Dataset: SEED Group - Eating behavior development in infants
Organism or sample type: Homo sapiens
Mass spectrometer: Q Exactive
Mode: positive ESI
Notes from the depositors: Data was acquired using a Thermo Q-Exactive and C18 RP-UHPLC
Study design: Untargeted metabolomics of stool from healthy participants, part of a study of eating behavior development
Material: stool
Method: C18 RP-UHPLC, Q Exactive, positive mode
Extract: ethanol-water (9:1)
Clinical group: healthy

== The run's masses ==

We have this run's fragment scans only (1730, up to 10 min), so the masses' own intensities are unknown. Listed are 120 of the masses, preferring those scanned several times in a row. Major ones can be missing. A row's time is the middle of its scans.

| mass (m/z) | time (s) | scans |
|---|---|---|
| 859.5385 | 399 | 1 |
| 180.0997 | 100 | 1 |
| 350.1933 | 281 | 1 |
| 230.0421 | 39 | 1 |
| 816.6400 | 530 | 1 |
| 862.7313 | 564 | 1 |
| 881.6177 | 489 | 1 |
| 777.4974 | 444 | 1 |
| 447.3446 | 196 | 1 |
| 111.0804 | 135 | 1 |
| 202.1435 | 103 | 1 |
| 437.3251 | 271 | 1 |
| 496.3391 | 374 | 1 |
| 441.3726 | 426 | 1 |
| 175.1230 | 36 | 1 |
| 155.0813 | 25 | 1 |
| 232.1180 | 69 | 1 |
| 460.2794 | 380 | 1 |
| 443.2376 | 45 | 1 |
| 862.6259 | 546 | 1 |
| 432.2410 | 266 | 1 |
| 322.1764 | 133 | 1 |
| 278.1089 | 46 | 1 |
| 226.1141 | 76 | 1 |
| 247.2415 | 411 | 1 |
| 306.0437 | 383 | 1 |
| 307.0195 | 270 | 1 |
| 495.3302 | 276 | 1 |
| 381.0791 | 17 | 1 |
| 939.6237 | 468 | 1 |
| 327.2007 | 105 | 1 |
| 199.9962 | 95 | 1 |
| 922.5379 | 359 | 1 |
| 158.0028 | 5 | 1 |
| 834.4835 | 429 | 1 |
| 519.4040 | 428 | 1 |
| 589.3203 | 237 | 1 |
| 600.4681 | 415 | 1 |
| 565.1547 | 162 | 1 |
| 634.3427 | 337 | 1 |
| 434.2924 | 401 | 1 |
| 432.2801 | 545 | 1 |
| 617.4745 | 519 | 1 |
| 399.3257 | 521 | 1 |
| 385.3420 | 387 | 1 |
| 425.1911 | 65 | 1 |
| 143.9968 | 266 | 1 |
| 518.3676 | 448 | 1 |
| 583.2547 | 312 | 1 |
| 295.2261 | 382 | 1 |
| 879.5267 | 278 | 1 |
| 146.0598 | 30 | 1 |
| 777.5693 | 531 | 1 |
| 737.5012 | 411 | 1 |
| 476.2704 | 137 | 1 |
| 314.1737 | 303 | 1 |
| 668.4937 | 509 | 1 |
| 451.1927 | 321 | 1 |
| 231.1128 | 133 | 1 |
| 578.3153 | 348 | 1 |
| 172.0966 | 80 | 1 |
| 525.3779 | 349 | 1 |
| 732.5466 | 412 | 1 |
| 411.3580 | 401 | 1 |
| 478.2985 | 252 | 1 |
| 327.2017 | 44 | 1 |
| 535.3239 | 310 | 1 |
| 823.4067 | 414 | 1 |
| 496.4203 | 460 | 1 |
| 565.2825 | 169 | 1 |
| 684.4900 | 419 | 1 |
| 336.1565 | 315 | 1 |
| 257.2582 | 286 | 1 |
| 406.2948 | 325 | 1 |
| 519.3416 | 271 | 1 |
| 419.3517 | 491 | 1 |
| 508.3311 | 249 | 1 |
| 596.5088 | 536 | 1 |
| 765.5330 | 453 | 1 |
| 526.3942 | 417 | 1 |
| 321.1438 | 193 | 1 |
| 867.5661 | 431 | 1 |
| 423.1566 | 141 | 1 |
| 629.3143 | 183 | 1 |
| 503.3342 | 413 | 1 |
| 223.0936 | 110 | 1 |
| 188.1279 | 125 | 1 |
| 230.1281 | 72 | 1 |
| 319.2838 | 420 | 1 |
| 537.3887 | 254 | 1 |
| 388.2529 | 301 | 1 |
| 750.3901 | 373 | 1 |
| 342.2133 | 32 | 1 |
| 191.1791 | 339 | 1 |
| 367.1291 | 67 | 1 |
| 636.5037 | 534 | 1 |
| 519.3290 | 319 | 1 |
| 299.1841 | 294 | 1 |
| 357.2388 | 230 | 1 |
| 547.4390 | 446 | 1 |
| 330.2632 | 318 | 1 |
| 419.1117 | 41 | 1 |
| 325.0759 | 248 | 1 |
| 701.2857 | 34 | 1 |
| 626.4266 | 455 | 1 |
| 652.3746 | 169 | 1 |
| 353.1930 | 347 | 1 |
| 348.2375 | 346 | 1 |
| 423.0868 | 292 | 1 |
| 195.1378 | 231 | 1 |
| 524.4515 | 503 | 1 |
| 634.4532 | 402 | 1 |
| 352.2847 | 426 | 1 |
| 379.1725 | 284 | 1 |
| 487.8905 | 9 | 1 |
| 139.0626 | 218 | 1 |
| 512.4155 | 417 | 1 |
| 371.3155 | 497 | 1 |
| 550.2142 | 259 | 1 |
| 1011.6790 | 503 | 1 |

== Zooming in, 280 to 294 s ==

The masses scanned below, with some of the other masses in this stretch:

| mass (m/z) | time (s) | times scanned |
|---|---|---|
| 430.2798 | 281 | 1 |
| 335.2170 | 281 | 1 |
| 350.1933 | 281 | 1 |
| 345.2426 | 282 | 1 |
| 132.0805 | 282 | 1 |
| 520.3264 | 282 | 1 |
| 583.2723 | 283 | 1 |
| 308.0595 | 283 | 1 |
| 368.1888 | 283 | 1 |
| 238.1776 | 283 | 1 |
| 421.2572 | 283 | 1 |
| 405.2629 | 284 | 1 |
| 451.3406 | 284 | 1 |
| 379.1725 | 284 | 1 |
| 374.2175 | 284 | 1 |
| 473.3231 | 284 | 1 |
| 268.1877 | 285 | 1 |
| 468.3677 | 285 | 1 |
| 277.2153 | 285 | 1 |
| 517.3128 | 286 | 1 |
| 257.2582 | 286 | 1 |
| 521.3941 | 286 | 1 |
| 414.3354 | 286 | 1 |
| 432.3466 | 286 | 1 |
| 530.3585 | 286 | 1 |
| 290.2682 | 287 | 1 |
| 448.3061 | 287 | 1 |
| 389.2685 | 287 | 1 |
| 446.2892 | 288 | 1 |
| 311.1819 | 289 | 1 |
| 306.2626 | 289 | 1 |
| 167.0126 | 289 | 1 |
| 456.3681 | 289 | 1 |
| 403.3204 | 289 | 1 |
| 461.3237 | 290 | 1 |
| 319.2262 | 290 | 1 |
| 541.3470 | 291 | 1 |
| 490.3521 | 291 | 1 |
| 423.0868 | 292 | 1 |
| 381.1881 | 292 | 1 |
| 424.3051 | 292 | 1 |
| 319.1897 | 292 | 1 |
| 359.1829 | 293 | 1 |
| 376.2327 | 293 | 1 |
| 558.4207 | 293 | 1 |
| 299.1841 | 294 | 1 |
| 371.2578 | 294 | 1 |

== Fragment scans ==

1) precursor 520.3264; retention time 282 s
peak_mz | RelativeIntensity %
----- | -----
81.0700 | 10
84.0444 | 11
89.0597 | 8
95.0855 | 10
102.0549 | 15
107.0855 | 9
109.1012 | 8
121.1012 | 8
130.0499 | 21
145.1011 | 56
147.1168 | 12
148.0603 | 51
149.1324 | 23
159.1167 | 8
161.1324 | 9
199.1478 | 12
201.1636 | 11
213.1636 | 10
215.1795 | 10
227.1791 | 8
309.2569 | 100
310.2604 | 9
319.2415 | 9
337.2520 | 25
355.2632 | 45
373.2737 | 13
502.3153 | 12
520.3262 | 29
Likely formula C29H45NO7 ([M+H]+, ion C29H46NO7+).
Annotated peaks: 520.3262 C29H46NO7+ precursor | 502.3153 C29H44NO6+ (H2O lost) | 373.2737 C24H37O3+ (C5H9NO4 lost) | 355.2632 C24H35O2+ (C5H11NO5 lost) | 337.2520 C24H33O+ (C5H13NO6 lost) | 309.2569 C23H33+ | 227.1791 C17H23+ | 215.1795 C16H23+ | 213.1636 C16H21+ | 201.1636 C15H21+ | 199.1478 C15H19+ | 161.1324 C12H17+ | 159.1167 C12H15+ | 149.1324 C11H17+ | 148.0603 C5H10NO4+ | 147.1168 C11H15+ | 145.1011 C11H13+ | 130.0499 C5H8NO3+ | 109.1012 C8H13+ | 107.0855 C8H11+ | 102.0549 C4H8NO2+ | 95.0855 C7H11+ | 84.0444 C4H6NO+ | 81.0700 C6H9+
Possible structures for C29H45NO7 [M+H]+ (probability): CC(=CCC(=O)NC(CCC(=O)O)C(=O)O)C1CCC2C3C(O)CC4CC(O)CCC4(C)C3CCC12C (in silico) (0.09) | CC(CCC(=O)NC(CCC(=O)O)C(=O)O)C1CCC2C3CCC4CC(O)CCC4(C)C3CC(=O)C12C (in silico) (0.05) | other (0.86)

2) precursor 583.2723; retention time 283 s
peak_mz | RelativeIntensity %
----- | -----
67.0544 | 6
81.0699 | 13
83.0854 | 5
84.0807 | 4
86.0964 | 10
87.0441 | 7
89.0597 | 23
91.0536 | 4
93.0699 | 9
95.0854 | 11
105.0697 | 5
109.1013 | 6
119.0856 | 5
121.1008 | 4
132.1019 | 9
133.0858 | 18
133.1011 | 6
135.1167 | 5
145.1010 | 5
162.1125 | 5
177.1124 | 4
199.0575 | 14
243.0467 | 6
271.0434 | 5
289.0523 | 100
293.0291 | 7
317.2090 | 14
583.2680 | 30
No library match. No confident formula. By mass alone: 145.1010 C11H13+, 132.1019 C6H14NO2+, 119.0856 C9H11+, 109.1013 C8H13+, 95.0854 C7H11+, 93.0699 C7H9+, 89.0597 C4H9O2+, 87.0441 C4H7O2+, 86.0964 C5H12N+, 81.0699 C6H9+, 67.0544 C5H7+. Commonly read as 89.0597 (polyethylene glycol unit), though other structures fit.

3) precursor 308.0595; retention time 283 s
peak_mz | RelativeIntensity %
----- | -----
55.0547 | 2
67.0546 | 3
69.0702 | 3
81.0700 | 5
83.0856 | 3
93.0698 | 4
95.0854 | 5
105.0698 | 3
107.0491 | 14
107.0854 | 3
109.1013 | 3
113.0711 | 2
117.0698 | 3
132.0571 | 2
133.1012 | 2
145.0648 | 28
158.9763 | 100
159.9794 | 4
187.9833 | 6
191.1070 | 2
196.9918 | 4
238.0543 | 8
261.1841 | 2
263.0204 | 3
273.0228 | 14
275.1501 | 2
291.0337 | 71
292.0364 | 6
The ion is C16H16Cl2NO+.
Annotated peaks: 291.0337 C16H13Cl2O+ (NH3 lost) | 273.0228 C16H11Cl2+ (H2O + NH3 lost) | 158.9763 C7H5Cl2+ (C9H11NO lost) | 145.0648 C10H9O+ (C6H7Cl2N lost) | 107.0491 C7H7O+ | 95.0854 C7H11+ | 81.0700 C6H9+

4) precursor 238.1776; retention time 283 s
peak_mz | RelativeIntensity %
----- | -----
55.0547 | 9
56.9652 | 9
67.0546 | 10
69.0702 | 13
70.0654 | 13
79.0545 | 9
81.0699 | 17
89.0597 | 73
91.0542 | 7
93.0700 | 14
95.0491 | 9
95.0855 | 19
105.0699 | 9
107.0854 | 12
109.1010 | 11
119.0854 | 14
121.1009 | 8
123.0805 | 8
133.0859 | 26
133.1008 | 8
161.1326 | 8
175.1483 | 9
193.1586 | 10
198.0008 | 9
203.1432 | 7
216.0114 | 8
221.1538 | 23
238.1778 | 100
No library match. No confident formula. By mass alone: 89.0597 C4H9O2+, 70.0654 C4H8N+, 69.0702 C5H9+, 55.0547 C4H7+. Commonly read as 89.0597 (polyethylene glycol unit), 70.0654 (proline immonium), though other structures fit.

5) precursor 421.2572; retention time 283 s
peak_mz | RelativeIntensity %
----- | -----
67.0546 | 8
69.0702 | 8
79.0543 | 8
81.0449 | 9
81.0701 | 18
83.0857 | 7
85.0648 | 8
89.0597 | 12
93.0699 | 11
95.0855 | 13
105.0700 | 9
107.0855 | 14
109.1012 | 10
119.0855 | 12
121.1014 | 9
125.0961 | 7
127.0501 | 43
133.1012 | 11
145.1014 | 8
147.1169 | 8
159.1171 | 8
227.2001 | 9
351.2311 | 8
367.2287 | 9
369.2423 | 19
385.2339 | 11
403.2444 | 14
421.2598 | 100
Best ion formula, uncertain: C24H37O6+.
Annotated peaks: 421.2598 C24H37O6+ precursor | 227.2001 C14H27O2+ (C10H10O4 lost) | 159.1171 C12H15+ | 147.1169 C11H15+ | 145.1014 C11H13+ | 125.0961 C8H13O+ | 119.0855 C9H11+ | 109.1012 C8H13+ | 107.0855 C8H11+ | 105.0700 C8H9+ | 95.0855 C7H11+ | 93.0699 C7H9+ | 85.0648 C5H9O+ | 83.0857 C6H11+ | 81.0701 C6H9+ | 79.0543 C6H7+ | 69.0702 C5H9+ | 67.0546 C5H7+

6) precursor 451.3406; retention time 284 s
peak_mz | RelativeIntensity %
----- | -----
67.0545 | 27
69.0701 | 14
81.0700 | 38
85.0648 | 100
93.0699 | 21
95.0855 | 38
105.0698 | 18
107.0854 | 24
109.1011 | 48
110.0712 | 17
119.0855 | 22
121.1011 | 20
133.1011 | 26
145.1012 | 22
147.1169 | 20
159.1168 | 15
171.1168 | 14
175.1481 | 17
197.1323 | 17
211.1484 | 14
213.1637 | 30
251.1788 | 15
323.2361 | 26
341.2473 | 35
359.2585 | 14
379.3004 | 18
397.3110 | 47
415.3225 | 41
The ion is C27H47O5+.
Annotated peaks: 397.3110 C27H41O2+ (3 H2O lost) | 379.3004 C27H39O+ | 213.1637 C16H21+ | 211.1484 C16H19+ | 197.1323 C15H17+ | 175.1481 C13H19+ | 171.1168 C13H15+ | 159.1168 C12H15+ | 147.1169 C11H15+ | 145.1012 C11H13+ | 119.0855 C9H11+ | 109.1011 C8H13+ | 107.0854 C8H11+ | 105.0698 C8H9+ | 95.0855 C7H11+ | 93.0699 C7H9+ | 85.0648 C5H9O+ | 81.0700 C6H9+ | 69.0701 C5H9+ | 67.0545 C5H7+

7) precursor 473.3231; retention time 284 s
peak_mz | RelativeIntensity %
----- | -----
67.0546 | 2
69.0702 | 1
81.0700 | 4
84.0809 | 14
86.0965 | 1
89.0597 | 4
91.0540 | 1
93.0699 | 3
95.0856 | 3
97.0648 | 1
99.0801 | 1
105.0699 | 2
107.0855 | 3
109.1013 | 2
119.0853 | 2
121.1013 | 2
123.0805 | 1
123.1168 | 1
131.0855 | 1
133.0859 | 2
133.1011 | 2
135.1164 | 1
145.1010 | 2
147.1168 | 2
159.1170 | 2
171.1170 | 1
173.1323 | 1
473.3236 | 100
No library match. Formula candidates: C24H45N2O7+, score 0.10. By mass alone: 173.1323 C13H17+, 171.1170 C13H15+, 159.1170 C12H15+, 147.1168 C11H15+, 145.1010 C11H13+, 135.1164 C10H15+, 131.0855 C10H11+, 123.1168 C9H15+, 123.0805 C8H11O+, 119.0853 C9H11+, 109.1013 C8H13+, 107.0855 C8H11+, 105.0699 C8H9+, 97.0648 C6H9O+, 95.0856 C7H11+, 93.0699 C7H9+, 91.0540 C7H7+, 89.0597 C4H9O2+, 86.0965 C5H12N+, 84.0809 C5H10N+, 81.0700 C6H9+, 69.0702 C5H9+, 67.0546 C5H7+. Commonly read as 89.0597 (polyethylene glycol unit), 84.0809 (lysine or pipecolate immonium), though other structures fit.

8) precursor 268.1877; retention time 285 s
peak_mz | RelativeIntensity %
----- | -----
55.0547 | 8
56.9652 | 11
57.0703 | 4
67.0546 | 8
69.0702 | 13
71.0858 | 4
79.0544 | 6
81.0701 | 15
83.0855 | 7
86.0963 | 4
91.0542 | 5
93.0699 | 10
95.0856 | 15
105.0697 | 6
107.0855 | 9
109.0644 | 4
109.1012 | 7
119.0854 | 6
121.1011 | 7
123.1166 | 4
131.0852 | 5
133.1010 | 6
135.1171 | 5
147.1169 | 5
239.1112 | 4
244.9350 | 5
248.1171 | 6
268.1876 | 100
Likely formula C13H27NO3 ([M+Na]+, ion C13H27NNaO3+). This ion alone may not settle the call.
Annotated peaks: 268.1876 C13H27NNaO3+ precursor | 147.1169 C11H15+ | 135.1171 C10H15+ | 131.0852 C10H11+ | 123.1166 C9H15+ | 119.0854 C9H11+ | 109.1012 C8H13+ | 109.0644 C7H9O+ | 107.0855 C8H11+ | 105.0697 C8H9+ | 95.0856 C7H11+ | 93.0699 C7H9+ | 91.0542 C7H7+ | 86.0963 C5H12N+ (C8H15NaO3 lost) | 83.0855 C6H11+ (C7H16NNaO3 lost) | 81.0701 C6H9+ | 79.0544 C6H7+ | 71.0858 C5H11+ (C8H16NNaO3 lost) | 69.0702 C5H9+ (C8H18NNaO3 lost) | 67.0546 C5H7+ | 57.0703 C4H9+ | 55.0547 C4H7+

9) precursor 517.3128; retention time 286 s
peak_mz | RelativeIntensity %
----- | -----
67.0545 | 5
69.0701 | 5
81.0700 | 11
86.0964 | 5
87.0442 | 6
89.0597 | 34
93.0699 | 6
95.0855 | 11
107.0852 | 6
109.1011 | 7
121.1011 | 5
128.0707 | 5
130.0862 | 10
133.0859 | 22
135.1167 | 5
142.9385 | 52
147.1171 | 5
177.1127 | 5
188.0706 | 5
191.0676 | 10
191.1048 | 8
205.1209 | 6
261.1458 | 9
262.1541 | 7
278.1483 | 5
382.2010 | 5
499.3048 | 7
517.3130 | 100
Best ion formula, uncertain: C28H46NaO7+.
Annotated peaks: 517.3130 C28H46NaO7+ precursor | 499.3048 C28H44NaO6+ (H2O lost) | 261.1458 C14H22NaO3+ | 191.1048 C10H16NaO2+ | 191.0676 C9H12NaO3+ | 147.1171 C11H15+ | 135.1167 C10H15+ | 109.1011 C8H13+ | 107.0852 C8H11+ | 95.0855 C7H11+ | 93.0699 C7H9+ | 87.0442 C4H7O2+ | 81.0700 C6H9+ | 69.0701 C5H9+ | 67.0545 C5H7+

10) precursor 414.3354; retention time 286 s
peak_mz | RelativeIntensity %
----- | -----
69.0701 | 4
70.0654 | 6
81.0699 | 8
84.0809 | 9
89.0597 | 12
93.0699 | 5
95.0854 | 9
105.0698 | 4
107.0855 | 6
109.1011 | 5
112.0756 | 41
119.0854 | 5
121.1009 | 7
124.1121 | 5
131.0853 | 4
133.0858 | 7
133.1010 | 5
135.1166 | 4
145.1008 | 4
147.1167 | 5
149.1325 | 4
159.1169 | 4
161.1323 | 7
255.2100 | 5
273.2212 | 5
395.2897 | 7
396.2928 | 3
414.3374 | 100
The ion is C27H44NO2+.
Annotated peaks: 414.3374 C27H44NO2+ precursor | 273.2212 C19H29O+ (C8H15NO lost) | 255.2100 C19H27+ (C8H17NO2 lost) | 161.1323 C12H17+ | 159.1169 C12H15+ | 149.1325 C11H17+ | 147.1167 C11H15+ | 145.1008 C11H13+ | 135.1166 C10H15+ | 131.0853 C10H11+ | 124.1121 C8H14N+ | 119.0854 C9H11+ | 112.0756 C6H10NO+ | 109.1011 C8H13+ | 107.0855 C8H11+ | 105.0698 C8H9+ | 95.0854 C7H11+ | 93.0699 C7H9+ | 84.0809 C5H10N+ | 81.0699 C6H9+ | 70.0654 C4H8N+ | 69.0701 C5H9+

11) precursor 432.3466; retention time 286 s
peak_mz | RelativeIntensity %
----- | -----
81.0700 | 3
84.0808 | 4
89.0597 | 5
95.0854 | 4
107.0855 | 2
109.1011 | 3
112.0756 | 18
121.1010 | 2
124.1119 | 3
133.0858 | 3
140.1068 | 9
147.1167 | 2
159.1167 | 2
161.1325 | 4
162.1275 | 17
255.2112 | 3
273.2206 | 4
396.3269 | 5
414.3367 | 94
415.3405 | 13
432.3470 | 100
Tentatively CC1CNC2C(C)C3C(CC4C5CCC6CC(O)CCC6(C)C5CCC43C)OC2(O)C1 or a related isomer (C27H45NO3, [M+H]+). Class: Steroids and steroid derivatives.
Annotated peaks: 432.3470 C27H46NO3+ precursor | 414.3367 C27H44NO2+ (H2O lost) | 396.3269 C27H42NO+ (2 H2O lost) | 273.2206 C19H29O+ (C8H17NO2 lost) | 162.1275 C11H16N+ | 161.1325 C12H17+ | 140.1068 C8H14NO+ | 112.0756 C6H10NO+
Possible structures for C27H45NO3 [M+H]+ (probability): CC1CNC2C(C)C3C(CC4C5CCC6CC(O)CCC6(C)C5CCC43C)OC2(O)C1 (0.35) | CC1CNC2(CC1O)OC1CC3C4CCC5CC(O)CCC5(C)C4CCC3(C)C1C2C (0.06) | Peimine, CC1CCC2N(C1)CC1C3CC4C(CC(O)C5CC(O)CCC54C)C3CCC1C2(C)O (0.03) | other (0.56)

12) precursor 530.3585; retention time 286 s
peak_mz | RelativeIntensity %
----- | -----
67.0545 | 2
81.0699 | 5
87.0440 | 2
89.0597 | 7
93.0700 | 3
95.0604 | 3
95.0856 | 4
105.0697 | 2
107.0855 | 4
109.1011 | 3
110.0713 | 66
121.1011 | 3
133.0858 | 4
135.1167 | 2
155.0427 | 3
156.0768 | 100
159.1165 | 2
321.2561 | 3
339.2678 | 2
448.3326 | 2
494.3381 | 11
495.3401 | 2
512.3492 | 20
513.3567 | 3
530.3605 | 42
[M+H]+ of C30H47N3O5; probably His-CDCA, CC(CCC(=O)NC(Cc1cnc[nH]1)C(=O)O)C1CCC2C3C(O)CC4CC(O)CCC4(C)C3CCC12C or a near isomer.
Annotated peaks: 530.3605 C30H48N3O5+ precursor | 512.3492 C30H46N3O4+ (H2O lost) | 494.3381 C30H44N3O3+ (2 H2O lost) | 156.0768 C6H10N3O2+ | 110.0713 C5H8N3+ | 95.0856 C7H11+ | 81.0699 C6H9+

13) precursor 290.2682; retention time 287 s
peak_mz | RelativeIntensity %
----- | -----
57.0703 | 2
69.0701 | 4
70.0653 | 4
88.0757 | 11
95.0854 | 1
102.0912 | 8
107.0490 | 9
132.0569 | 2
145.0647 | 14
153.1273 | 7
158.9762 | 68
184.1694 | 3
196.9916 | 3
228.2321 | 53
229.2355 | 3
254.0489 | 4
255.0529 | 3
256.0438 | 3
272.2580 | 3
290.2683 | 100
Best ion formula, uncertain: C16H36NO3+.

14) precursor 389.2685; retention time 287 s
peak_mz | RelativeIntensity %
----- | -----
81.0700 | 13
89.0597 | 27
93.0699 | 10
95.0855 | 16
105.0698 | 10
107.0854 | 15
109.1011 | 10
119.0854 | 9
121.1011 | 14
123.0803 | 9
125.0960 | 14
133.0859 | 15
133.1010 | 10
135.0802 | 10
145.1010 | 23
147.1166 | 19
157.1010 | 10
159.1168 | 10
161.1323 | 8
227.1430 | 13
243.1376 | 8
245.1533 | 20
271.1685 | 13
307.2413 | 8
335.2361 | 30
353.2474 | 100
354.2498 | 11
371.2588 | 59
Likely formula C24H40O6 ([M+H-2H2O]+, ion C24H37O4+).
Annotated peaks: 371.2588 C24H35O3+ (H2O lost) | 353.2474 C24H33O2+ (2 H2O lost) | 335.2361 C24H31O+ (3 H2O lost) | 307.2413 C23H31+ | 271.1685 C18H23O2+ (C6H14O2 lost) | 245.1533 C16H21O2+ (C8H16O2 lost) | 243.1376 C16H19O2+ (C8H18O2 lost) | 227.1430 C16H19O+ (C8H18O3 lost) | 161.1323 C12H17+ | 159.1168 C12H15+ | 157.1010 C12H13+ | 147.1166 C11H15+ | 145.1010 C11H13+ | 135.0802 C9H11O+ | 125.0960 C8H13O+ | 123.0803 C8H11O+ | 119.0854 C9H11+ | 109.1011 C8H13+ | 107.0854 C8H11+ | 105.0698 C8H9+ | 95.0855 C7H11+ | 93.0699 C7H9+ | 81.0700 C6H9+
Possible structures (probability): 3beta,7alpha,12alpha-Trihydroxychol-5-en-24-oic Acid, CC(CCC(=O)O)C1CCC2C3C(O)C=C4CC(O)CCC4(C)C3CC(O)C12C as [M+H-H2O]+ (0.11) | CC(CCC(=O)O)C1CCC2C3C(O)C(O)C4CC(O)CCC4(C)C3CC(O)C12C as [M+H-2H2O]+ (0.05) | CC(CCC(=O)O)C1CCC2C3C(=O)C(O)C4CC(O)CCC4(C)C3CCC12C as [M+H-H2O]+ (0.04) | other (0.80)

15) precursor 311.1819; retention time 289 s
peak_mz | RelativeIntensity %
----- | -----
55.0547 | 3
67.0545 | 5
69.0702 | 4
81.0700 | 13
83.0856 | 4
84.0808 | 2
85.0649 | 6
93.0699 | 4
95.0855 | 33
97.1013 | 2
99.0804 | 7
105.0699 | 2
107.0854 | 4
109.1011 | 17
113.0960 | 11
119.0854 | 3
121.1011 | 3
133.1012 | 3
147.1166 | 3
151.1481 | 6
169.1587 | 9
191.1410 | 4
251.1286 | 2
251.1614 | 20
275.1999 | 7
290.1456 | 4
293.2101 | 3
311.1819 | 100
Likely formula C15H28O5 ([M+Na]+, ion C15H28NaO5+). A better scan would help confirm this.
Annotated peaks: 311.1819 C15H28NaO5+ precursor | 251.1614 C13H24NaO3+ (C2H4O2 lost) | 191.1410 C11H20NaO+ (C4H8O4 lost) | 169.1587 C11H21O+ (C4H7NaO4 lost) | 151.1481 C11H19+ (C4H9NaO5 lost) | 147.1166 C11H15+ | 119.0854 C9H11+ | 113.0960 C7H13O+ (C8H15NaO4 lost) | 109.1011 C8H13+ | 107.0854 C8H11+ | 105.0699 C8H9+ | 99.0804 C6H11O+ | 97.1013 C7H13+ | 95.0855 C7H11+ | 93.0699 C7H9+ | 85.0649 C5H9O+ | 83.0856 C6H11+ | 81.0700 C6H9+ | 69.0702 C5H9+ | 67.0545 C5H7+ | 55.0547 C4H7+

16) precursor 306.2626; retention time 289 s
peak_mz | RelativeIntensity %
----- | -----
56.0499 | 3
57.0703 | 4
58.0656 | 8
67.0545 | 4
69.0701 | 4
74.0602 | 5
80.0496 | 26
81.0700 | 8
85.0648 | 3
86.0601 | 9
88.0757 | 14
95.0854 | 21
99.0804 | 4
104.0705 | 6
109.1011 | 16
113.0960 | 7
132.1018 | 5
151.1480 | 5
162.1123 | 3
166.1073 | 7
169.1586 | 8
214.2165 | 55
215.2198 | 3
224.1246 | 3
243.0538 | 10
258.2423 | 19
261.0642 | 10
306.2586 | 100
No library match. Formula candidates: C16H36NO4+, score 0.83. Assuming C16H36NO4+: assigned ions: 258.2423 C15H32NO2+, 214.2165 C13H28NO+, 166.1073 C6H16NO4+, 162.1123 C7H16NO3+, 151.1480 C11H19+, 132.1018 C6H14NO2+, 113.0960 C7H13O+, 109.1011 C8H13+, 104.0705 C4H10NO2+, 99.0804 C6H11O+, 95.0854 C7H11+, 88.0757 C4H10NO+, 86.0601 C4H8NO+, 85.0648 C5H9O+, 81.0700 C6H9+, 80.0496 C5H6N+, 74.0602 C3H8NO+, 69.0701 C5H9+, 67.0545 C5H7+, 58.0656 C3H8N+, 57.0703 C4H9+, 56.0499 C3H6N+.

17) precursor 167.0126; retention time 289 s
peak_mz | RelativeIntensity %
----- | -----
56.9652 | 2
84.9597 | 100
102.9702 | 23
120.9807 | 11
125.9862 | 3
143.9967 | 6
Reads as inorganic or metal-containing ion.

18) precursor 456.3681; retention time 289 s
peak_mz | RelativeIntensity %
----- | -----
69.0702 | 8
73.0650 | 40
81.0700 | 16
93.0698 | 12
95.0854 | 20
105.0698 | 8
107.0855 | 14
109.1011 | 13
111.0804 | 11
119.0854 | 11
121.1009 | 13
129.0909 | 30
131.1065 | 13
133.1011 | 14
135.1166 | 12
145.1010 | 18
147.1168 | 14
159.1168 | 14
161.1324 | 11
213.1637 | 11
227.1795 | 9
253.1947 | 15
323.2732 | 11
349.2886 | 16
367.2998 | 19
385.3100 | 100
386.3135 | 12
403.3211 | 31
Tentatively CC(O)C(O)CCC(C)C1CCC2C3C(O)CC4CC(O)CCC4(C)C3CC(O)C12C or a related isomer (C26H46O5, [M+NH4]+).
Annotated peaks: 403.3211 C26H43O3+ (2 H2O + NH3 lost) | 385.3100 C26H41O2+ | 367.2998 C26H39O+ | 323.2732 C24H35+ | 227.1795 C17H23+ | 213.1637 C16H21+ | 161.1324 C12H17+ | 159.1168 C12H15+ | 147.1168 C11H15+ | 145.1010 C11H13+ | 135.1166 C10H15+ | 131.1065 C7H15O2+ | 129.0909 C7H13O2+ | 119.0854 C9H11+ | 111.0804 C7H11O+ | 109.1011 C8H13+ | 107.0855 C8H11+ | 105.0698 C8H9+ | 95.0854 C7H11+ | 93.0698 C7H9+ | 81.0700 C6H9+ | 73.0650 C4H9O+ | 69.0702 C5H9+
Possible structures for C26H46O5 [M+NH4]+ (probability): CC(O)C(O)CCC(C)C1CCC2C3C(O)CC4CC(O)CCC4(C)C3CC(O)C12C (0.22) | CC(CCC(O)CCO)C1CCC2C3C(O)CC4CC(O)CCC4(C)C3CC(O)C12C (0.13) | other (0.65)

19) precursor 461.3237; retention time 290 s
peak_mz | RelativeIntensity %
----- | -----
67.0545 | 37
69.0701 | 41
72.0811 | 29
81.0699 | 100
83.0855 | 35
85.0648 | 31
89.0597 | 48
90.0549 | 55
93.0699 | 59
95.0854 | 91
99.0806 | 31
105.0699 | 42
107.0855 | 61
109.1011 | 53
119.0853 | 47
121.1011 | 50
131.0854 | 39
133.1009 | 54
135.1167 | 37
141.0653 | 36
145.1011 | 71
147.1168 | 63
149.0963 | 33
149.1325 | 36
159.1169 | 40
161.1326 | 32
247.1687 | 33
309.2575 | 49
Elutes with scan 18, and the two masses fit one molecule, C26H46O5, as [M+NH4]+ there and [M+Na]+ here. From this scan alone: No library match. No confident formula. By mass alone: 161.1326 C12H17+, 159.1169 C12H15+, 149.1325 C11H17+, 149.0963 C10H13O+, 147.1168 C11H15+, 145.1011 C11H13+, 141.0653 C6H9N2O2+, 135.1167 C10H15+, 131.0854 C10H11+, 119.0853 C9H11+, 109.1011 C8H13+, 107.0855 C8H11+, 105.0699 C8H9+, 99.0806 C6H11O+, 95.0854 C7H11+, 93.0699 C7H9+, 90.0549 C3H8NO2+, 89.0597 C4H9O2+, 85.0648 C5H9O+, 83.0855 C6H11+, 81.0699 C6H9+, 72.0811 C4H10N+, 69.0701 C5H9+, 67.0545 C5H7+. Commonly read as 89.0597 (polyethylene glycol unit), though other structures fit.

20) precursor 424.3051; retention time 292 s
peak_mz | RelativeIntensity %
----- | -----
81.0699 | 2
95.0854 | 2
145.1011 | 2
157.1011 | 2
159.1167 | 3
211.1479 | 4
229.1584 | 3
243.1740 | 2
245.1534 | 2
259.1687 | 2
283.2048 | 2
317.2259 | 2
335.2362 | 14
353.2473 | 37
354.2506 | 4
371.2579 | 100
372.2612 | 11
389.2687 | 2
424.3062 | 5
[M+NH4]+ of C24H38O5; probably 3-Dehydrocholic acid, CC(CCC(=O)O)C1CCC2C3C(O)CC4CC(=O)CCC4(C)C3CC(O)C12C or a near isomer.
Annotated peaks: 424.3062 C24H42NO5+ precursor | 371.2579 C24H35O3+ (2 H2O + NH3 lost) | 353.2473 C24H33O2+ | 335.2362 C24H31O+
Possible structures for C24H38O5 [M+NH4]+ (probability): 3-Dehydrocholic acid, CC(CCC(=O)O)C1CCC2C3C(O)CC4CC(=O)CCC4(C)C3CC(O)C12C (0.31) | other (0.69)

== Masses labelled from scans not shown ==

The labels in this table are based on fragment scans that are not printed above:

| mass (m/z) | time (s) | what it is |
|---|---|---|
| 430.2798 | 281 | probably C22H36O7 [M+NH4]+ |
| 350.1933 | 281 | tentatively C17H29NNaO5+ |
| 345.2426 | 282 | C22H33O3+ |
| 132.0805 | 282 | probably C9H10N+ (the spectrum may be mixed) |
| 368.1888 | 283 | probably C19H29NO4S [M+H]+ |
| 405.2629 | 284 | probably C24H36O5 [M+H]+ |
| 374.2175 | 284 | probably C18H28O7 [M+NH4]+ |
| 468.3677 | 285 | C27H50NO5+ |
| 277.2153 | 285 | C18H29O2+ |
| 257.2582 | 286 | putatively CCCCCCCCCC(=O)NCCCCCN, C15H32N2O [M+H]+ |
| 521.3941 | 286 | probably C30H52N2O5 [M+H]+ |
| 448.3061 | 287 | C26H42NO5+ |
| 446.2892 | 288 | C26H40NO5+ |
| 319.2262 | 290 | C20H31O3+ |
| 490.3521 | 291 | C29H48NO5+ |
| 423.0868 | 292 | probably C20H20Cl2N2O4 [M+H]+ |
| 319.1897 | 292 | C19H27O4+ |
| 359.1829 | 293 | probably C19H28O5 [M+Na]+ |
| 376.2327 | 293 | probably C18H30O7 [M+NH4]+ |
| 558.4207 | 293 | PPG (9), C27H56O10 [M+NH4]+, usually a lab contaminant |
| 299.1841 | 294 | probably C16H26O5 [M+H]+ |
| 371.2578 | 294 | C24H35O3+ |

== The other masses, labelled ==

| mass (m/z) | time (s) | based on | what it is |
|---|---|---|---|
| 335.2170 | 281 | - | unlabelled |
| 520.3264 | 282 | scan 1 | probably C29H45NO7 [M+H]+ |
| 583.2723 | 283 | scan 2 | unlabelled |
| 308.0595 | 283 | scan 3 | C16H16Cl2NO+ |
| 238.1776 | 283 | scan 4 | unlabelled |
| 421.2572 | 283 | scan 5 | tentatively C24H37O6+ |
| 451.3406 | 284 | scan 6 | C27H47O5+ |
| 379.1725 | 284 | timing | probably [M+Na]+ of the molecule that gives 374.2175 (C18H28O7) |
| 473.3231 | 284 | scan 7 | unlabelled |
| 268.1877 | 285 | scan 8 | probably C13H27NO3 [M+Na]+ |
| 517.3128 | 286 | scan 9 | tentatively C28H46NaO7+ |
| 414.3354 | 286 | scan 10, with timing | probably [M+H-H2O]+ of the molecule that gives 432.3466 (C27H45NO3) |
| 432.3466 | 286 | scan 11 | tentatively CC1CNC2C(C)C3C(CC4C5CCC6CC(O)CCC6(C)C5CCC43C)OC2(O)C1 or an isomer, C27H45NO3 [M+H]+ |
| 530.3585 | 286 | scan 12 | likely His-CDCA or an isomer, C30H47N3O5 [M+H]+ |
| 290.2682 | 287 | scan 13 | tentatively C16H36NO3+ |
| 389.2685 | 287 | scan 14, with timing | probably [M+H-H2O]+ of the molecule that gives 424.3051 (likely 3-Dehydrocholic acid or an isomer) |
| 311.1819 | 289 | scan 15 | probably C15H28O5 [M+Na]+ |
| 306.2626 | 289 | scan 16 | unlabelled |
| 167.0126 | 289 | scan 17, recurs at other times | probably an inorganic or metal-containing ion (perhaps background, or a peak's tail) |
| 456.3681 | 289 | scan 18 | tentatively CC(O)C(O)CCC(C)C1CCC2C3C(O)CC4CC(O)CCC4(C)C3CC(O)C12C or an isomer, C26H46O5 [M+NH4]+ |
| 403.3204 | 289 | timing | probably [M+H-2H2O]+ of the molecule that gives 456.3681 (C26H46O5) |
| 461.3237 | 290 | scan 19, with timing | probably [M+Na]+ of the molecule that gives 456.3681 (C26H46O5) |
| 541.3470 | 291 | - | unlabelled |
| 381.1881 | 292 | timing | probably [M+Na]+ of the molecule that gives 376.2327 (C18H30O7) |
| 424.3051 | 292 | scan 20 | likely 3-Dehydrocholic acid or an isomer, C24H38O5 [M+NH4]+ |

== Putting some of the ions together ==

- At 284 s, 2 masses probably come from one molecule, C18H28O7: 374.2175 [M+NH4]+ and 379.1725 [M+Na]+.
- At 286 s, 2 masses probably come from one molecule, tentatively CC1CNC2C(C)C3C(CC4C5CCC6CC(O)CCC6(C)C5CCC43C)OC2(O)C1 or an isomer (C27H45NO3): 432.3466 [M+H]+ and 414.3354 [M+H-H2O]+.
- At 289 s, 3 masses probably come from one molecule, tentatively CC(O)C(O)CCC(C)C1CCC2C3C(O)CC4CC(O)CCC4(C)C3CC(O)C12C or an isomer (C26H46O5): 456.3681 [M+NH4]+, 461.3237 [M+Na]+ and 403.3204 [M+H-2H2O]+.
- At 292 s, 2 masses probably come from one molecule, likely 3-Dehydrocholic acid or an isomer (C24H38O5): 424.3051 [M+NH4]+ and 389.2685 [M+H-H2O]+.
- At 293 s, 2 masses probably come from one molecule, C18H30O7: 376.2327 [M+NH4]+ and 381.1881 [M+Na]+.